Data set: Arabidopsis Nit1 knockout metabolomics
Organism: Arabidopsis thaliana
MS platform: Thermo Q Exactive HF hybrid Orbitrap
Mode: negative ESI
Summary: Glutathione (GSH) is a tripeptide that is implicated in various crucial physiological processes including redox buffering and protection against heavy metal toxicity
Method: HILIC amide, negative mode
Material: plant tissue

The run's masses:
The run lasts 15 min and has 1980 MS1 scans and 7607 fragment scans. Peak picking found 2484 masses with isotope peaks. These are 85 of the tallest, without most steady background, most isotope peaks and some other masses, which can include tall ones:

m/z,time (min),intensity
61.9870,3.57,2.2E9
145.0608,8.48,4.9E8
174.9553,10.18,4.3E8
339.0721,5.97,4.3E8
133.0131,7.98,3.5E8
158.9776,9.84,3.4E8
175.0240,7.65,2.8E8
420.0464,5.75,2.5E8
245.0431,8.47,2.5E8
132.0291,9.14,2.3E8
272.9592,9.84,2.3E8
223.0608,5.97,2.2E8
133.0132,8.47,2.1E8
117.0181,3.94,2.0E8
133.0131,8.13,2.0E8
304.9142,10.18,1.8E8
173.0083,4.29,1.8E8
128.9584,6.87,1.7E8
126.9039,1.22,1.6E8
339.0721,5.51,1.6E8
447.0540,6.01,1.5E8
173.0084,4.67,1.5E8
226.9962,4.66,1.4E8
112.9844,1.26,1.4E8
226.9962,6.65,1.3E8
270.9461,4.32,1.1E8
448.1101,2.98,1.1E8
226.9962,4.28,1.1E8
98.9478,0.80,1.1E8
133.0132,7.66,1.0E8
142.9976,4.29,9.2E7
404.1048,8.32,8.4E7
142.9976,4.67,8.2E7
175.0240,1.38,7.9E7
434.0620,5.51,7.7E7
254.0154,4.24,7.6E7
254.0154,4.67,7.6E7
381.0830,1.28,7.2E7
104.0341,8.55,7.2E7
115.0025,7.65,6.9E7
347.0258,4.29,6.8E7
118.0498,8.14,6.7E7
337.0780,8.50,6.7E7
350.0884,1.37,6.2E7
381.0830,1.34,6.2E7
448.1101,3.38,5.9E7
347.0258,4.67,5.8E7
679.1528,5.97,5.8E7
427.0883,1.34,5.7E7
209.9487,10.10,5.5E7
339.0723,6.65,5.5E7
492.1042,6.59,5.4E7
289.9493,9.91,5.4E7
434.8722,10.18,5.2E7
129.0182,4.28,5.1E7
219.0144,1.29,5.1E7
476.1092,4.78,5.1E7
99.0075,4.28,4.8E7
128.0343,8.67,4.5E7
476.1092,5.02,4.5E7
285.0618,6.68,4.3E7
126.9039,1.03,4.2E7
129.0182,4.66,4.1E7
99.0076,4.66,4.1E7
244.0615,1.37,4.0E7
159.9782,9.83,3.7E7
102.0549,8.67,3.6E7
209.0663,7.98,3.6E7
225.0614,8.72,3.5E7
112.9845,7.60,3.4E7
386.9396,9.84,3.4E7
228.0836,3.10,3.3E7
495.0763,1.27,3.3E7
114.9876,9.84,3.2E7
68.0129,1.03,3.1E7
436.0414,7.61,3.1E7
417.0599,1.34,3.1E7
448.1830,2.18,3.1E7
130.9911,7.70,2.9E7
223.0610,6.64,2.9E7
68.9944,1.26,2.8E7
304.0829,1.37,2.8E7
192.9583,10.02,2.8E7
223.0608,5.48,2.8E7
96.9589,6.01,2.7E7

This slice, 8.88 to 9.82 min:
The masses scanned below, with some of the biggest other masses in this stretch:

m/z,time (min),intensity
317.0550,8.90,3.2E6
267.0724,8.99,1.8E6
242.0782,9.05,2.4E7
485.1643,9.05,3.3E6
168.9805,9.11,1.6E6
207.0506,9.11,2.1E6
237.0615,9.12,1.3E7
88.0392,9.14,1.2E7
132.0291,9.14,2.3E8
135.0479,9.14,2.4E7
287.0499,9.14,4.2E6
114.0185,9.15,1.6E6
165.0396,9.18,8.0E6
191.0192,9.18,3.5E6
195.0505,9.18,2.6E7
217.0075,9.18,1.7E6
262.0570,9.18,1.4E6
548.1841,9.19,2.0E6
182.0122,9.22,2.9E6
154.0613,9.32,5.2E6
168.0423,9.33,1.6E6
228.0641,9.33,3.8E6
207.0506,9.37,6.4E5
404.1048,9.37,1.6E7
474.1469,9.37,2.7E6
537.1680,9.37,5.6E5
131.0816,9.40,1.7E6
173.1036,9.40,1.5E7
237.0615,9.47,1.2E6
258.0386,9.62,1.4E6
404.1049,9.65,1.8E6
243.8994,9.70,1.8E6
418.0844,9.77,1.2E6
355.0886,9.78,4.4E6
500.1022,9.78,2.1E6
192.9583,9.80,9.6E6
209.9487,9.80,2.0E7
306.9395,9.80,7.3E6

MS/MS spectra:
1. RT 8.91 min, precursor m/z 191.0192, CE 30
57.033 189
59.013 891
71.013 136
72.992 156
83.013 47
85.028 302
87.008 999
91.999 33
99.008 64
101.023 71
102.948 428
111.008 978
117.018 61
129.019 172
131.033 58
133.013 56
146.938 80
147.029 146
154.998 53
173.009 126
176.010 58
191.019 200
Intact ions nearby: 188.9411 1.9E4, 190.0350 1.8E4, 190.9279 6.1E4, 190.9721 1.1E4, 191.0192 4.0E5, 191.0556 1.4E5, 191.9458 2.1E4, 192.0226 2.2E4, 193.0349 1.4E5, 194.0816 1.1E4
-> The ion is C6H7O7-.
Peak formulas, by exact mass: 57.033 C3H5O- (C3H2O6 lost) | 59.013 C2H3O2- (C4H4O5 lost) | 71.013 C3H3O2- (C3H4O5 lost) | 72.992 C2HO3- (C4H6O4 lost) | 83.013 C4H3O2- (C2H4O5 lost) | 85.028 C4H5O2- (C2H2O5 lost) | 87.008 C3H3O3- (C3H4O4 lost) | 99.008 C4H3O3- (C2H4O4 lost) | 101.023 C4H5O3- (C2H2O4 lost) | 111.008 C5H3O3- (CH4O4 lost) | 117.018 C4H5O4- (C2H2O3 lost) | 129.019 C5H5O4- (CH2O3 lost) | 133.013 C4H5O5- (C2H2O2 lost) | 147.029 C5H7O5- (CO2 lost) | 173.009 C6H5O6- (H2O lost) | 191.019 C6H7O7- (precursor)

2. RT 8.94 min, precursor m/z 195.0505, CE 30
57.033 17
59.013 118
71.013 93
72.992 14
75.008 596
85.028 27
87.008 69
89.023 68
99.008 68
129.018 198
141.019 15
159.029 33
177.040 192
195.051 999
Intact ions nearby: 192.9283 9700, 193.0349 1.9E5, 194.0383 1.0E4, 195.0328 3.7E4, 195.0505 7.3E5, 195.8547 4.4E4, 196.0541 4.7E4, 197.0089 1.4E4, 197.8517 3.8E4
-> [M-H]- of C6H12O7. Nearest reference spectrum Gluconic acid, O=C(O)C(O)C(O)C(O)C(O)CO; the fit is partial, so an isomer is as likely.
Peak formulas, by exact mass: 57.033 C3H5O- (C3H6O6 lost) | 59.013 C2H3O2- (C4H8O5 lost) | 71.013 C3H3O2- (C3H8O5 lost) | 72.992 C2HO3- (C4H10O4 lost) | 75.008 C2H3O3- (C4H8O4 lost) | 85.028 C4H5O2- (C2H6O5 lost) | 87.008 C3H3O3- (C3H8O4 lost) | 89.023 C3H5O3- (C3H6O4 lost) | 99.008 C4H3O3- | 129.018 C5H5O4- | 159.029 C6H7O5- (2 H2O lost) | 177.040 C6H9O6- (H2O lost) | 195.051 C6H11O7- (precursor)

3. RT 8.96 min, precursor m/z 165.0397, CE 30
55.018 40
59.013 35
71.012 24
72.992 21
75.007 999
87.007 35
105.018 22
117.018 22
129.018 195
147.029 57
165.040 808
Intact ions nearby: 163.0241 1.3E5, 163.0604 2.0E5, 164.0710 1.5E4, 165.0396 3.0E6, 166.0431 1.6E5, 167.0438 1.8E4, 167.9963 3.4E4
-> The ion is C5H9O6-. Class: Organooxygen compounds.
Peak formulas, by exact mass: 55.018 C3H3O- (C2H6O5 lost) | 75.007 C2H3O3- (C3H6O3 lost) | 129.018 C5H5O4- (2 H2O lost) | 147.029 C5H7O5- (H2O lost) | 165.040 C5H9O6- (precursor)

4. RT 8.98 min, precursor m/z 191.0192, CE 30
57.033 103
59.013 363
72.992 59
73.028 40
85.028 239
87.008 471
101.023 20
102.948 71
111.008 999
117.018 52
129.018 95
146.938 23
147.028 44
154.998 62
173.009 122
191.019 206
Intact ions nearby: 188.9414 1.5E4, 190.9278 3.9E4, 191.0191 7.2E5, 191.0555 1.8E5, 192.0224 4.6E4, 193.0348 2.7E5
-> The ion is C6H7O7-.
Peak formulas, by exact mass: 57.033 C3H5O- (C3H2O6 lost) | 59.013 C2H3O2- (C4H4O5 lost) | 72.992 C2HO3- (C4H6O4 lost) | 73.028 C3H5O2- (C3H2O5 lost) | 85.028 C4H5O2- (C2H2O5 lost) | 87.008 C3H3O3- (C3H4O4 lost) | 111.008 C5H3O3- (CH4O4 lost) | 117.018 C4H5O4- (C2H2O3 lost) | 129.018 C5H5O4- (CH2O3 lost) | 147.028 C5H7O5- (CO2 lost) | 191.019 C6H7O7- (precursor)

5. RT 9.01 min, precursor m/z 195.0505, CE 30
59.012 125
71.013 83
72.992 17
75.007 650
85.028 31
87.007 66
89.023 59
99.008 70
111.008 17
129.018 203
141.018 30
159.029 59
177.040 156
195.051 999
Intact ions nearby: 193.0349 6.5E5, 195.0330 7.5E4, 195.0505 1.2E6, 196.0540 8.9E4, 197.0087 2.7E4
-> [M-H]- of C6H12O7. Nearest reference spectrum Gluconic acid, O=C(O)C(O)C(O)C(O)C(O)CO; the fit is partial, so an isomer is as likely.
Peak formulas, by exact mass: 59.012 C2H3O2- (C4H8O5 lost) | 71.013 C3H3O2- (C3H8O5 lost) | 72.992 C2HO3- (C4H10O4 lost) | 75.007 C2H3O3- (C4H8O4 lost) | 85.028 C4H5O2- (C2H6O5 lost) | 87.007 C3H3O3- (C3H8O4 lost) | 89.023 C3H5O3- (C3H6O4 lost) | 99.008 C4H3O3- | 129.018 C5H5O4- | 159.029 C6H7O5- (2 H2O lost) | 177.040 C6H9O6- (H2O lost) | 195.051 C6H11O7- (precursor)

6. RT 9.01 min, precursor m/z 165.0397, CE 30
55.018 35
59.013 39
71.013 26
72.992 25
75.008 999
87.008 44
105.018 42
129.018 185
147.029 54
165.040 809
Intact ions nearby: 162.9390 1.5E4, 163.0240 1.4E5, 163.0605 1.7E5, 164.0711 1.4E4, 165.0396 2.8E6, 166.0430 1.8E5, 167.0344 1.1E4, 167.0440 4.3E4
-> The ion is C5H9O6-. Class: Organooxygen compounds.
Peak formulas, by exact mass: 75.008 C2H3O3- (C3H6O3 lost) | 87.008 C3H3O3- (C2H6O3 lost) | 105.018 C3H5O4- (C2H4O2 lost) | 129.018 C5H5O4- (2 H2O lost) | 147.029 C5H7O5- (H2O lost) | 165.040 C5H9O6- (precursor)

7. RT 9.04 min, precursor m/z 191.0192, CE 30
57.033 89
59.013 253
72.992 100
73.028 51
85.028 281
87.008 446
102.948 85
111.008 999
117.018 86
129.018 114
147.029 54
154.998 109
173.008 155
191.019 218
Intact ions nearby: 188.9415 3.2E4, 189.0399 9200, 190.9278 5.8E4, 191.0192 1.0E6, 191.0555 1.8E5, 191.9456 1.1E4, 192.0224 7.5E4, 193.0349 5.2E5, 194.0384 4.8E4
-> Ion C6H7O7-, likely [M-H]- of C6H8O7; structure open.
Structure candidates for C6H8O7 [M-H]-, most likely first: Citric acid, O=C(O)CC(O)(CC(=O)O)C(=O)O: 44% | Isocitric acid, O=C(O)CC(C(=O)O)C(O)C(=O)O: 8% | 2,3,4,5-tetrahydroxy-6-oxohex-2-enoic acid, O=CC(O)C(O)C(O)=C(O)C(=O)O: 7% | not listed: 41%
Peak formulas, by exact mass: 57.033 C3H5O- (C3H2O6 lost) | 59.013 C2H3O2- (C4H4O5 lost) | 72.992 C2HO3- (C4H6O4 lost) | 73.028 C3H5O2- (C3H2O5 lost) | 85.028 C4H5O2- (C2H2O5 lost) | 87.008 C3H3O3- (C3H4O4 lost) | 111.008 C5H3O3- (CH4O4 lost) | 117.018 C4H5O4- (C2H2O3 lost) | 129.018 C5H5O4- (CH2O3 lost) | 147.029 C5H7O5- (CO2 lost) | 173.008 C6H5O6- (H2O lost) | 191.019 C6H7O7- (precursor)

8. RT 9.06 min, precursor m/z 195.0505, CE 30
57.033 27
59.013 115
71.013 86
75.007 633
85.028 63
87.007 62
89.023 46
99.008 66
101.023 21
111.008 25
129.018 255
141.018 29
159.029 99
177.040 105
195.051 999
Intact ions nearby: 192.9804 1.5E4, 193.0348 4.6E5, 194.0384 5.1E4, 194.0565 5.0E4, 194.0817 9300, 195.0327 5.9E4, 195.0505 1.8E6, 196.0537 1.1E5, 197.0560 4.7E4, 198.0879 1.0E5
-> Tentative: Gluconic acid (C6H12O7, [M-H]-), O=C(O)C(O)C(O)C(O)C(O)CO, or a close isomer.
Peak formulas, by exact mass: 57.033 C3H5O- (C3H6O6 lost) | 59.013 C2H3O2- (C4H8O5 lost) | 71.013 C3H3O2- (C3H8O5 lost) | 75.007 C2H3O3- (C4H8O4 lost) | 85.028 C4H5O2- (C2H6O5 lost) | 87.007 C3H3O3- (C3H8O4 lost) | 89.023 C3H5O3- (C3H6O4 lost) | 99.008 C4H3O3- | 129.018 C5H5O4- | 159.029 C6H7O5- (2 H2O lost) | 177.040 C6H9O6- (H2O lost) | 195.051 C6H11O7- (precursor)

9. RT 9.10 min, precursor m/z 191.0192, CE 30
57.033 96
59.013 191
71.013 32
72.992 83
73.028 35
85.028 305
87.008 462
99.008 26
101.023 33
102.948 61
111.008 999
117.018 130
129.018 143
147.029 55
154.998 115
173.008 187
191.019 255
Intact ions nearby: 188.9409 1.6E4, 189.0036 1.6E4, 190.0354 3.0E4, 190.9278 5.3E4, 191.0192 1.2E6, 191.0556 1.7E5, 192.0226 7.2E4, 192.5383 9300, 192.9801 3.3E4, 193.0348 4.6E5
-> [M-H]- of Citric acid (C6H8O7); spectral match. O=C(O)CC(O)(CC(=O)O)C(=O)O Could also be Isocitric acid (O=C(O)CC(C(=O)O)C(O)C(=O)O).
Peak formulas, by exact mass: 57.033 C3H5O- (C3H2O6 lost) | 85.028 C4H5O2- (C2H2O5 lost) | 87.008 C3H3O3- (C3H4O4 lost) | 101.023 C4H5O3- (C2H2O4 lost) | 111.008 C5H3O3- (CH4O4 lost) | 129.018 C5H5O4- (CH2O3 lost) | 147.029 C5H7O5- (CO2 lost) | 173.008 C6H5O6- (H2O lost) | 191.019 C6H7O7- (precursor)

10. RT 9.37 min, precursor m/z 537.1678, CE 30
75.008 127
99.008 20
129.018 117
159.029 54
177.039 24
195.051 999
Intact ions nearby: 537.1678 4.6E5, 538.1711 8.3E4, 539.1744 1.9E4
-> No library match. Formula candidates: C19H29N4O14- 0.10.

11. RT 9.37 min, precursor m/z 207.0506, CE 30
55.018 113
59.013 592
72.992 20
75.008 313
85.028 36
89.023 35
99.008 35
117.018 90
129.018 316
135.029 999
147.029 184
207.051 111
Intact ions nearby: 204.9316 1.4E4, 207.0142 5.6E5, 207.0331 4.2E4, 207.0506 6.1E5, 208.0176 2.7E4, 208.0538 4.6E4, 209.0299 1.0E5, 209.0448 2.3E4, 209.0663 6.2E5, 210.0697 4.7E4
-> The ion is C7H11O7-.
Peak formulas, by exact mass: 55.018 C3H3O- (C4H8O6 lost) | 59.013 C2H3O2- (C5H8O5 lost) | 75.008 C2H3O3- (C5H8O4 lost) | 117.018 C4H5O4- (C3H6O3 lost) | 129.018 C5H5O4- (C2H6O3 lost) | 135.029 C4H7O5- (C3H4O2 lost) | 147.029 C5H7O5- (C2H4O2 lost) | 207.051 C7H11O7- (precursor)

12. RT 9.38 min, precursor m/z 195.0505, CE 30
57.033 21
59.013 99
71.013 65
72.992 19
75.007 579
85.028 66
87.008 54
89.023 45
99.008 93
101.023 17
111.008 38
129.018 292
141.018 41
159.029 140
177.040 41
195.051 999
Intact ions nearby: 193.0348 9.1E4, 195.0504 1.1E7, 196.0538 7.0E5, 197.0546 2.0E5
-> [M-H]- of C6H12O7. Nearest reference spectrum Gluconic acid, O=C(O)C(O)C(O)C(O)C(O)CO; the fit is partial, so an isomer is as likely.
Peak formulas, by exact mass: 57.033 C3H5O- (C3H6O6 lost) | 59.013 C2H3O2- (C4H8O5 lost) | 71.013 C3H3O2- (C3H8O5 lost) | 72.992 C2HO3- (C4H10O4 lost) | 75.007 C2H3O3- (C4H8O4 lost) | 85.028 C4H5O2- (C2H6O5 lost) | 87.008 C3H3O3- (C3H8O4 lost) | 89.023 C3H5O3- (C3H6O4 lost) | 99.008 C4H3O3- | 101.023 C4H5O3- (C2H6O4 lost) | 111.008 C5H3O3- | 129.018 C5H5O4- | 141.018 C6H5O4- (3 H2O lost) | 159.029 C6H7O5- (2 H2O lost) | 177.040 C6H9O6- (H2O lost) | 195.051 C6H11O7- (precursor)

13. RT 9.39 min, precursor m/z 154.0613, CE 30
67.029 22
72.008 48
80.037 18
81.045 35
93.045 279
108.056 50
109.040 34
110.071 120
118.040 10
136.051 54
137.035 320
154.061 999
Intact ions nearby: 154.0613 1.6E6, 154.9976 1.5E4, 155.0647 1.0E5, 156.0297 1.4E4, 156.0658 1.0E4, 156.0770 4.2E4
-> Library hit: histidine; C6H9N3O2; [M-H]-; c1[nH]cnc1CC(N)C(=O)O.
Peak formulas, by exact mass: 67.029 C3H3N2- (C3H5NO2 lost) | 72.008 C2H2NO2- (C4H6N2 lost) | 81.045 C4H5N2- from *Cc1c[nH]cn1 | 93.045 C5H5N2- (CH3NO2 lost) | 108.056 C5H6N3- (CH2O2 lost) | 109.040 C5H5N2O- (CH3NO lost) | 110.071 C5H8N3- (CO2 lost) | 118.040 C6H4N3- (2 H2O lost) | 136.051 C6H6N3O- (H2O lost) | 137.035 C6H5N2O2- (NH3 lost) | 154.061 C6H8N3O2- (precursor)

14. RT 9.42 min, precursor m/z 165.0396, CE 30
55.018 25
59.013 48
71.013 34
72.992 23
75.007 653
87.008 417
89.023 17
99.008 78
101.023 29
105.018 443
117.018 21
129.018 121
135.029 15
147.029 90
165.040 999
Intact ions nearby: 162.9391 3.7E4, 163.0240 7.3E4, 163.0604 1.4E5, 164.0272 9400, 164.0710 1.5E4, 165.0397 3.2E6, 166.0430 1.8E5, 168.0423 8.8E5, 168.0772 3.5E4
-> The ion is C5H9O6-. Class: Organooxygen compounds.
Peak formulas, by exact mass: 59.013 C2H3O2- (C3H6O4 lost) | 71.013 C3H3O2- (C2H6O4 lost) | 75.007 C2H3O3- (C3H6O3 lost) | 87.008 C3H3O3- (C2H6O3 lost) | 99.008 C4H3O3- | 101.023 C4H5O3- (CH2O2 + H2O lost) | 105.018 C3H5O4- (C2H4O2 lost) | 129.018 C5H5O4- (2 H2O lost) | 147.029 C5H7O5- (H2O lost) | 165.040 C5H9O6- (precursor)

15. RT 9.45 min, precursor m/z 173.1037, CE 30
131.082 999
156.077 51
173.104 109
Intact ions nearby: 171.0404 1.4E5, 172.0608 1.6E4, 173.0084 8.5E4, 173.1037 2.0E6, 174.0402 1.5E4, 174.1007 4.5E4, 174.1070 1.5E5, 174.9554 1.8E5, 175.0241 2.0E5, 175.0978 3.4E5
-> [M-H]- of C6H14N4O2: Arginine, NC(N)=NCCCC(N)C(=O)O. Class: Carboxylic acids and derivatives.
Structure candidates for C6H14N4O2 [M-H]-, most likely first: Arginine, NC(N)=NCCCC(N)C(=O)O: 92% | not listed: 8%
Peak formulas, by exact mass: 131.082 C5H11N2O2- (CH2N2 lost) | 156.077 C6H10N3O2- (NH3 lost) | 173.104 C6H13N4O2- (precursor)

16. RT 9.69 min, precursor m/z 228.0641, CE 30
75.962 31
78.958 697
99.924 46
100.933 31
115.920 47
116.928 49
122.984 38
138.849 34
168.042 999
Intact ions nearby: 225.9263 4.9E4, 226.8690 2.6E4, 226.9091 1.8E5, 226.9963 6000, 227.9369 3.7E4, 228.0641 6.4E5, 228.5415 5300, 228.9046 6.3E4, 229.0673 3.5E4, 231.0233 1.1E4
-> [M+HCOO]- of C5H14NO4P, probably Phosphocholine, C[N+](C)(C)CCOP(=O)([O-])O.
Structure candidates, most likely first: Phosphocholine, C[N+](C)(C)CCOP(=O)([O-])O as [M+HCOO]-: 88% | Demanyl phosphate, CN(C)CCOP(=O)(O)O as [M+CH3COO]-: 3% | not listed: 9%
Peak formulas, by exact mass: 78.958 O3P- metaphosphate | 168.042 C4H11NO4P- from *[N+](C)(C)CCOP(=O)([O-])O

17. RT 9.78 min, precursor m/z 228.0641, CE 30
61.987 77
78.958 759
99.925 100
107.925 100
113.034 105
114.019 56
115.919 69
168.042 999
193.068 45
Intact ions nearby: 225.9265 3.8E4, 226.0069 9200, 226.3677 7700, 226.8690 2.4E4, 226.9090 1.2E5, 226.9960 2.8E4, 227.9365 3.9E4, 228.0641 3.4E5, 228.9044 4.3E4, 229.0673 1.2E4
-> [M+HCOO]- of C5H14NO4P, probably Phosphocholine, C[N+](C)(C)CCOP(=O)([O-])O.
Structure candidates, most likely first: Phosphocholine, C[N+](C)(C)CCOP(=O)([O-])O as [M+HCOO]-: 86% | Demanyl phosphate, CN(C)CCOP(=O)(O)O as [M+CH3COO]-: 3% | not listed: 11%
Peak formulas, by exact mass: 78.958 O3P- metaphosphate | 114.019 C4H4NO3- | 168.042 C4H11NO4P- from *[N+](C)(C)CCOP(=O)([O-])O

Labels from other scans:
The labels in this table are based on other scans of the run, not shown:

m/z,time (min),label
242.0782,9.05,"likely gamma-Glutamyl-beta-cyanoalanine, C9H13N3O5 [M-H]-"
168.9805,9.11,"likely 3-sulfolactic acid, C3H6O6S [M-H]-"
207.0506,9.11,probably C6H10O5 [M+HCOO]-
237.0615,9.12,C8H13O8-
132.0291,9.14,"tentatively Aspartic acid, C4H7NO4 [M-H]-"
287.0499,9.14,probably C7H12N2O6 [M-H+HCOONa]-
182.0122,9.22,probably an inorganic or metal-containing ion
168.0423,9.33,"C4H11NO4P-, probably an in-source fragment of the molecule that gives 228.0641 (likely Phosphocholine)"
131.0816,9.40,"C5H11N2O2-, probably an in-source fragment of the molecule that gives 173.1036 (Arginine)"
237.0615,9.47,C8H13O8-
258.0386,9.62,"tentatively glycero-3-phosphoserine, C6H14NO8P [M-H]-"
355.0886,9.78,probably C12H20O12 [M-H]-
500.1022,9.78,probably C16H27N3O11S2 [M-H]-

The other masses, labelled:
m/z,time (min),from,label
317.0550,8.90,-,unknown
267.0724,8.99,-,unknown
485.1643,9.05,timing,probably [2M-H]- of the molecule that gives 242.0782 (likely gamma-Glutamyl-beta-cyanoalanine)
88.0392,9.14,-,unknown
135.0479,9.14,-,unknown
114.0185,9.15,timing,probably [M-H-H2O]- of the molecule that gives 132.0291 (tentatively Aspartic acid)
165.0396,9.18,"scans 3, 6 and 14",C5H9O6-
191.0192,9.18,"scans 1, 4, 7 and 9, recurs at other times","putatively Citric acid or an isomer, C6H8O7 [M-H]- (perhaps background, or a peak's tail)"
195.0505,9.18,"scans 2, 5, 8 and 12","tentatively Gluconic acid or an isomer, C6H12O7 [M-H]-"
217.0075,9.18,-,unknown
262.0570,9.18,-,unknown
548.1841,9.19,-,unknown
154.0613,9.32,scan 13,"putatively histidine, C6H9N3O2 [M-H]-"
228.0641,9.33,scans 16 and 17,"likely Phosphocholine, C5H14NO4P [M+HCOO]-"
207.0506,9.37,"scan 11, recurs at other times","C7H11O7- (perhaps background, or a peak's tail)"
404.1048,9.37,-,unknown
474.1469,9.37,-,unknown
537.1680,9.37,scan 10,unknown
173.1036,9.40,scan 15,"Arginine, C6H14N4O2 [M-H]-"
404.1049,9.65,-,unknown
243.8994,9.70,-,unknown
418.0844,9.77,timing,probably [M+NO3]- of the molecule that gives 355.0886 (C12H20O12)
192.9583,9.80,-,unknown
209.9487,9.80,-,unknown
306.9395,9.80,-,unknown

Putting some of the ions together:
- At 9.05 min, 2 masses probably come from one molecule, likely gamma-Glutamyl-beta-cyanoalanine (C9H13N3O5): 242.0782 [M-H]- and 485.1643 [2M-H]-.
- At 9.14 min, 2 masses probably come from one molecule, tentatively Aspartic acid (C4H7NO4): 132.0291 [M-H]- and 114.0185 [M-H-H2O]-.
- At 9.33 min, 2 masses probably come from one molecule, likely Phosphocholine (C5H14NO4P): 228.0641 [M+HCOO]- and 168.0423 fragment.
- At 9.40 min, 2 masses probably come from one molecule, Arginine (C6H14N4O2): 173.1036 [M-H]- and 131.0816 fragment.
- At 9.78 min, 2 masses probably come from one molecule, C12H20O12: 355.0886 [M-H]- and 418.0844 [M+NO3]-.